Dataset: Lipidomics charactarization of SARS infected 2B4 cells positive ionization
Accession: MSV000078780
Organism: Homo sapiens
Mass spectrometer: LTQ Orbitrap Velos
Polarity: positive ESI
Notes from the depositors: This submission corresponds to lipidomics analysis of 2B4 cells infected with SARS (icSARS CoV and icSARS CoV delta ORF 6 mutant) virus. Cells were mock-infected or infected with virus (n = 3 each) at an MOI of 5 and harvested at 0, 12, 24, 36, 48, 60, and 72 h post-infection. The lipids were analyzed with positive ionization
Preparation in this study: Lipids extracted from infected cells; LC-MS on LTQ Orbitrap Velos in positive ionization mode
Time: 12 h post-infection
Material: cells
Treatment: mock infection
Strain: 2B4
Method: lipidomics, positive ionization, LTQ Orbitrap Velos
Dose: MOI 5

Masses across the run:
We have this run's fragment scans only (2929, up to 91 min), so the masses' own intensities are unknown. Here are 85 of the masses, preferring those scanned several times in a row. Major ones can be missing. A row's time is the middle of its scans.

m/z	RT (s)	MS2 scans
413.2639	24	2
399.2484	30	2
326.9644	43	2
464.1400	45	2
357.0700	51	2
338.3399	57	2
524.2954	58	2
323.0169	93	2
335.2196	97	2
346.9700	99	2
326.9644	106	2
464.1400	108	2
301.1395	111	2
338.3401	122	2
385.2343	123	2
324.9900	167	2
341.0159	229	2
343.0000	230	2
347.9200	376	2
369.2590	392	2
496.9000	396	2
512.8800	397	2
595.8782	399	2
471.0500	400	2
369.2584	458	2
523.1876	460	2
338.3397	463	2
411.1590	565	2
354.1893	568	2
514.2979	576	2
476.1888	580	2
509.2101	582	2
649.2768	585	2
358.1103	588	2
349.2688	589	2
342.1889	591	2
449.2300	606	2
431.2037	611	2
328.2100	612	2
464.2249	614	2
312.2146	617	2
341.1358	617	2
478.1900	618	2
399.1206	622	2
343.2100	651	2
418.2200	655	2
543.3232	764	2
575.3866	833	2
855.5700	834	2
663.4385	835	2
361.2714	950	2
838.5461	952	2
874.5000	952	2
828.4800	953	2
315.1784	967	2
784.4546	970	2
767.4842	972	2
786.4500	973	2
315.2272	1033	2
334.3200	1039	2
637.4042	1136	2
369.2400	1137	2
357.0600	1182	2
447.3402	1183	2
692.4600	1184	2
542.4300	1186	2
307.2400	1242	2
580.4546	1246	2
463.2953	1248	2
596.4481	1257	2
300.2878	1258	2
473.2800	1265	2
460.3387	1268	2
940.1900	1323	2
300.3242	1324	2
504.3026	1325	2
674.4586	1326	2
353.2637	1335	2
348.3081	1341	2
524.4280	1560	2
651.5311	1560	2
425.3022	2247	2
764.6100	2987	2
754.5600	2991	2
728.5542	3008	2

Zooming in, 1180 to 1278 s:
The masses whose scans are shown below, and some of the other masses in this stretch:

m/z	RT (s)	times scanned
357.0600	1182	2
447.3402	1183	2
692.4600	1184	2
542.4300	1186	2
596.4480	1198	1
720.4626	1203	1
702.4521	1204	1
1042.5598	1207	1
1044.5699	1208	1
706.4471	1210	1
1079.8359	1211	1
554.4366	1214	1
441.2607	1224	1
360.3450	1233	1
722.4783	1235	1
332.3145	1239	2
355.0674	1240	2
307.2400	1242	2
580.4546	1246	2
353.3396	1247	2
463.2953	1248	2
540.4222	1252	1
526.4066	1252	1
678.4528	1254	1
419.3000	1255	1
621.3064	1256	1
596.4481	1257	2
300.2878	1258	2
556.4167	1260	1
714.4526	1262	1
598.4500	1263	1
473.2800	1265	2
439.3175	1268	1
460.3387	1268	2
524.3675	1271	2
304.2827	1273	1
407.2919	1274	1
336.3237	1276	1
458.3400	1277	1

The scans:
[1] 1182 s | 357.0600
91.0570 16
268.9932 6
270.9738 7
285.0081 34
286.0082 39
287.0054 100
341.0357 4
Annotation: Likely inorganic or metal-containing ion. A better scan would help confirm this. Confidence 0.74.

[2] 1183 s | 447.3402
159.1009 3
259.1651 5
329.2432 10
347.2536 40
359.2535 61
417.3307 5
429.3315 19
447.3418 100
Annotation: Tentative composition C26H48NaO4+. A better scan would help confirm this. Confidence 0.69.
Annotated peaks: m/z 159.1009 C8H15O3+ | m/z 259.1651 C15H24NaO2+ | m/z 329.2432 C20H34NaO2+ | m/z 347.2536 C20H36NaO3+ | m/z 359.2535 C21H36NaO3+ loss of C5H12O | m/z 417.3307 C25H46NaO3+ loss of CH2O | m/z 429.3315 C26H46NaO3+ loss of H2O | m/z 447.3418 C26H48NaO4+ (precursor)

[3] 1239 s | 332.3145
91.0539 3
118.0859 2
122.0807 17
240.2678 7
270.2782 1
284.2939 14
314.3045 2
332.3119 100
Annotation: Tentative composition C19H42NO3+. Confidence 0.62.
Annotated peaks: m/z 91.0539 C7H7+ | m/z 118.0859 C5H12NO2+ | m/z 122.0807 C4H12NO3+ | m/z 240.2678 C16H34N+ loss of C3H8O3 | m/z 284.2939 C18H38NO+ loss of CH4O2 | m/z 314.3045 C19H40NO2+ loss of H2O | m/z 332.3119 C19H42NO3+ (precursor)

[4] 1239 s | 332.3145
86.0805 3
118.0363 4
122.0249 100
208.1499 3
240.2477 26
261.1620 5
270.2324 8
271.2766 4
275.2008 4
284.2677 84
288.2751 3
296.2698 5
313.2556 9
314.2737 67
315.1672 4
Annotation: Tentative composition C19H42NO3+. A better scan would help confirm this.

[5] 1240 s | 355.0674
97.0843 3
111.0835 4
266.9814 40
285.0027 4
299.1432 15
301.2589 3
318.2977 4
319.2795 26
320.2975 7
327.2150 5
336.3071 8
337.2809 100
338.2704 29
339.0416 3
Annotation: Likely siloxane background ion. A better scan would help confirm this. Confidence 0.93.

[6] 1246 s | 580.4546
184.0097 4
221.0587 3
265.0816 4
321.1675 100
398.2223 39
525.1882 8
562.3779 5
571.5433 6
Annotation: Tentative composition C34H62NO6+. Much of the strong signal is not assigned to this ion.

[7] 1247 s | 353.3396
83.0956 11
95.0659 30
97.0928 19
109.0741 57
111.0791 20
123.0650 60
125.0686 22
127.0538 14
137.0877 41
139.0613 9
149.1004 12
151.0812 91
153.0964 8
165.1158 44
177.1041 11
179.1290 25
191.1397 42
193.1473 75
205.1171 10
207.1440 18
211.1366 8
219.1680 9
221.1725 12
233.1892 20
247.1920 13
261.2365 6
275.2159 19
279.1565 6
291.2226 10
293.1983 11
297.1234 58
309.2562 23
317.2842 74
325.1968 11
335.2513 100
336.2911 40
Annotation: Ion formula C23H45O2+; adduct and structure open. A better scan would help confirm this. Much of the strong signal is not assigned to this ion.

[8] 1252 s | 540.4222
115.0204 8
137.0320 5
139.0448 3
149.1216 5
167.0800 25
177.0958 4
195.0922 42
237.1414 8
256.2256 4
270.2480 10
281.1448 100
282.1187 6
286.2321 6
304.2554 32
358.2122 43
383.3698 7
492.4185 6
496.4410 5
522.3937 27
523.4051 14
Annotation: Tentative composition C31H58NO6+. A better scan would help confirm this. Much of the strong signal is not assigned to this ion.

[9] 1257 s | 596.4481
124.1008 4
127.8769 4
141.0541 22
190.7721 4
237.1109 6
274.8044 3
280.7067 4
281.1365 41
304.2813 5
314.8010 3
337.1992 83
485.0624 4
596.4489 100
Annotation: Candidate ion formulas, none certain: C34H62NO7+ 0.40; C32H63NNaO7+ 0.09. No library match.

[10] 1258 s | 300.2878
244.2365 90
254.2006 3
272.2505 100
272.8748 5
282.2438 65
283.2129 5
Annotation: Tentative composition C18H38NO2+. Much of the strong signal is not assigned to this ion.

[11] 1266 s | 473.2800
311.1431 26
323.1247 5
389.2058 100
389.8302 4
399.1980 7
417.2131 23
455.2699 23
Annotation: Neutral losses: H2O to 455.2699. Candidate ion formulas, none certain: C30H37N2O3+ 0.17. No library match.

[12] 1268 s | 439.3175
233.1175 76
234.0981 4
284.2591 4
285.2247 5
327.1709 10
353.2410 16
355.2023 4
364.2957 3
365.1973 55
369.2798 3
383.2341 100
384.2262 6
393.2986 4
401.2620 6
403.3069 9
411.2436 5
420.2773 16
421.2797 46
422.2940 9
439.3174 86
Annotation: Tentative composition C29H43O3+. A better scan would help confirm this. Much of the strong signal is not assigned to this ion.

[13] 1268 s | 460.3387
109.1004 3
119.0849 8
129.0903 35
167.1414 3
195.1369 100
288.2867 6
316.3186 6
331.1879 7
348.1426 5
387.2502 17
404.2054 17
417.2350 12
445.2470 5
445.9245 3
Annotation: Tentative composition C28H46NO4+. A better scan would help confirm this. Confidence 0.82.
Chance of each structure for C28H42O4 [M+NH4]+: 0.15 CC(C)(C)c1cc(OOc2cc(C(C)(C)C)c(O)c(C(C)(C)C)c2)cc(C(C)(C)C)c1O | 0.85 not listed
Annotated peaks: m/z 119.0849 C9H11+ | m/z 129.0903 C7H13O2+ | m/z 195.1369 C12H19O2+ | m/z 288.2867 C17H38NO2+ | m/z 331.1879 C20H27O4+ | m/z 387.2502 C24H35O4+ loss of C4H11N

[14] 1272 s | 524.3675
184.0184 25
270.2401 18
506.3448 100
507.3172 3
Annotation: Tentative composition C26H55NO7P+. A better scan would help confirm this. Much of the strong signal is not assigned to this ion.

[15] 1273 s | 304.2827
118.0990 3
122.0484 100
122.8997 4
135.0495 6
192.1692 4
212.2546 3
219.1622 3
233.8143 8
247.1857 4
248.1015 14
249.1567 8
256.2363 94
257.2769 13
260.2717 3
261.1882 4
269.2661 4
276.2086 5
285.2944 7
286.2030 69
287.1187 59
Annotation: Tentative composition C17H38NO3+. A better scan would help confirm this.

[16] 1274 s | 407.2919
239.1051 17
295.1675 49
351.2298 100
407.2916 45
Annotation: Tentative composition C28H39O2+. Confidence 0.71.
Chance of each structure for C28H38O2 [M+H]+: 0.26 CC(C)(C)c1cc2c(c(-c3c(O)c(C(C)(C)C)cc4c3CCCC4)c1O)CCCC2 | 0.05 CC(C)=CC1=CC(=C2C=C(C(C)(C)C)C(=O)C(C(C)(C)C)=C2)C=C(C(C)(C)C)C1=O | 0.03 CC(C)C1=CC(=C=C2C=C(C(C)(C)C)C(=O)C(C(C)(C)C)=C2)C=C(C(C)(C)C)C1=O (in silico) | 0.66 not listed
Annotated peaks: m/z 239.1051 C16H15O2+ | m/z 295.1675 C20H23O2+ | m/z 351.2298 C24H31O2+ loss of C4H8 | m/z 407.2916 C28H39O2+ (precursor)

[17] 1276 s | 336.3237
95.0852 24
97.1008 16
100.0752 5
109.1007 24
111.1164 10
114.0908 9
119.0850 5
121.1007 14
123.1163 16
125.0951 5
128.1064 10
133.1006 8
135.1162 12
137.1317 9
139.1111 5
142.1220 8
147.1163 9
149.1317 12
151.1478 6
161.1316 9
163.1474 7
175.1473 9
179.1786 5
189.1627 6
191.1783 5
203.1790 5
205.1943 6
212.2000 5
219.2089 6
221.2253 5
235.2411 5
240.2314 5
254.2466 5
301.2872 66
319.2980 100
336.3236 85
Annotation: Ion formula C22H42NO+; adduct and structure open. Confidence 0.99.
Annotated peaks: m/z 95.0852 C7H11+ | m/z 97.1008 C7H13+ | m/z 100.0752 C5H10NO+ | m/z 109.1007 C8H13+ | m/z 111.1164 C8H15+ | m/z 114.0908 C6H12NO+ | m/z 119.0850 C9H11+ | m/z 121.1007 C9H13+ | m/z 123.1163 C9H15+ | m/z 125.0951 C8H13O+ | m/z 128.1064 C7H14NO+ | m/z 133.1006 C10H13+ | m/z 135.1162 C10H15+ | m/z 137.1317 C10H17+ | m/z 139.1111 C9H15O+ | m/z 142.1220 C8H16NO+ | m/z 147.1163 C11H15+ | m/z 149.1317 C11H17+ | m/z 151.1478 C11H19+ | m/z 161.1316 C12H17+ | m/z 163.1474 C12H19+ | m/z 175.1473 C13H19+ | m/z 179.1786 C13H23+ | m/z 191.1783 C14H23+ | m/z 205.1943 C15H25+ | m/z 212.2000 C13H26NO+ | m/z 219.2089 C16H27+ | m/z 221.2253 C16H29+ | m/z 235.2411 C17H31+ | m/z 240.2314 C15H30NO+ loss of C7H12 | m/z 254.2466 C16H32NO+ loss of C6H10 | m/z 301.2872 C22H37+ loss of H2O + NH3 | m/z 319.2980 C22H39O+ loss of NH3 | m/z 336.3236 C22H42NO+ (precursor)

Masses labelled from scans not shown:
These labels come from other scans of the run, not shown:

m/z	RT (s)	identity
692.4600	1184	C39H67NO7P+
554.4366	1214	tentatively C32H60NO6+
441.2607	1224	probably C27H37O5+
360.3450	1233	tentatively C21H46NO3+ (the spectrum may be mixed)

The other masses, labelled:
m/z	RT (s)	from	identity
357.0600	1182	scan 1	probably an inorganic or metal-containing ion
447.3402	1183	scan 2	tentatively C26H48NaO4+
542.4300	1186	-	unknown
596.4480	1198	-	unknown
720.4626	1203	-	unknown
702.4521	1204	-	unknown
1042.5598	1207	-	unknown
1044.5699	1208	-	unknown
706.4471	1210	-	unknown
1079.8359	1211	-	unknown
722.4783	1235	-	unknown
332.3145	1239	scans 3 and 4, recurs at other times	tentatively C19H42NO3+ (perhaps background, or a peak's tail)
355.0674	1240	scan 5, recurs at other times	probably a siloxane background ion (perhaps background, or a peak's tail)
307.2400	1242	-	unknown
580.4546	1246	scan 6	tentatively C34H62NO6+ (the spectrum may be mixed)
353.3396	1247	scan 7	probably C23H45O2+ (the spectrum may be mixed)
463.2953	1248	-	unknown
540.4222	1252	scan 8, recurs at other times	tentatively C31H58NO6+ (the spectrum may be mixed) (perhaps background, or a peak's tail)
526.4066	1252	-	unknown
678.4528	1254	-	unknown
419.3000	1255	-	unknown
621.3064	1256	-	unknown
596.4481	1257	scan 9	unknown
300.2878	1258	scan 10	tentatively C18H38NO2+ (the spectrum may be mixed)
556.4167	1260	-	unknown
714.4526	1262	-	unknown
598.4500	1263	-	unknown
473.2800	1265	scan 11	unknown
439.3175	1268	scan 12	tentatively C29H43O3+ (the spectrum may be mixed)
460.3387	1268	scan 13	tentatively C28H46NO4+
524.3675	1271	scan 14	tentatively C26H55NO7P+ (the spectrum may be mixed)
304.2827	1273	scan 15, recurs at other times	tentatively C17H38NO3+ (perhaps background, or a peak's tail)
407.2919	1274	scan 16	tentatively C28H39O2+
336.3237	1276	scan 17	C22H42NO+
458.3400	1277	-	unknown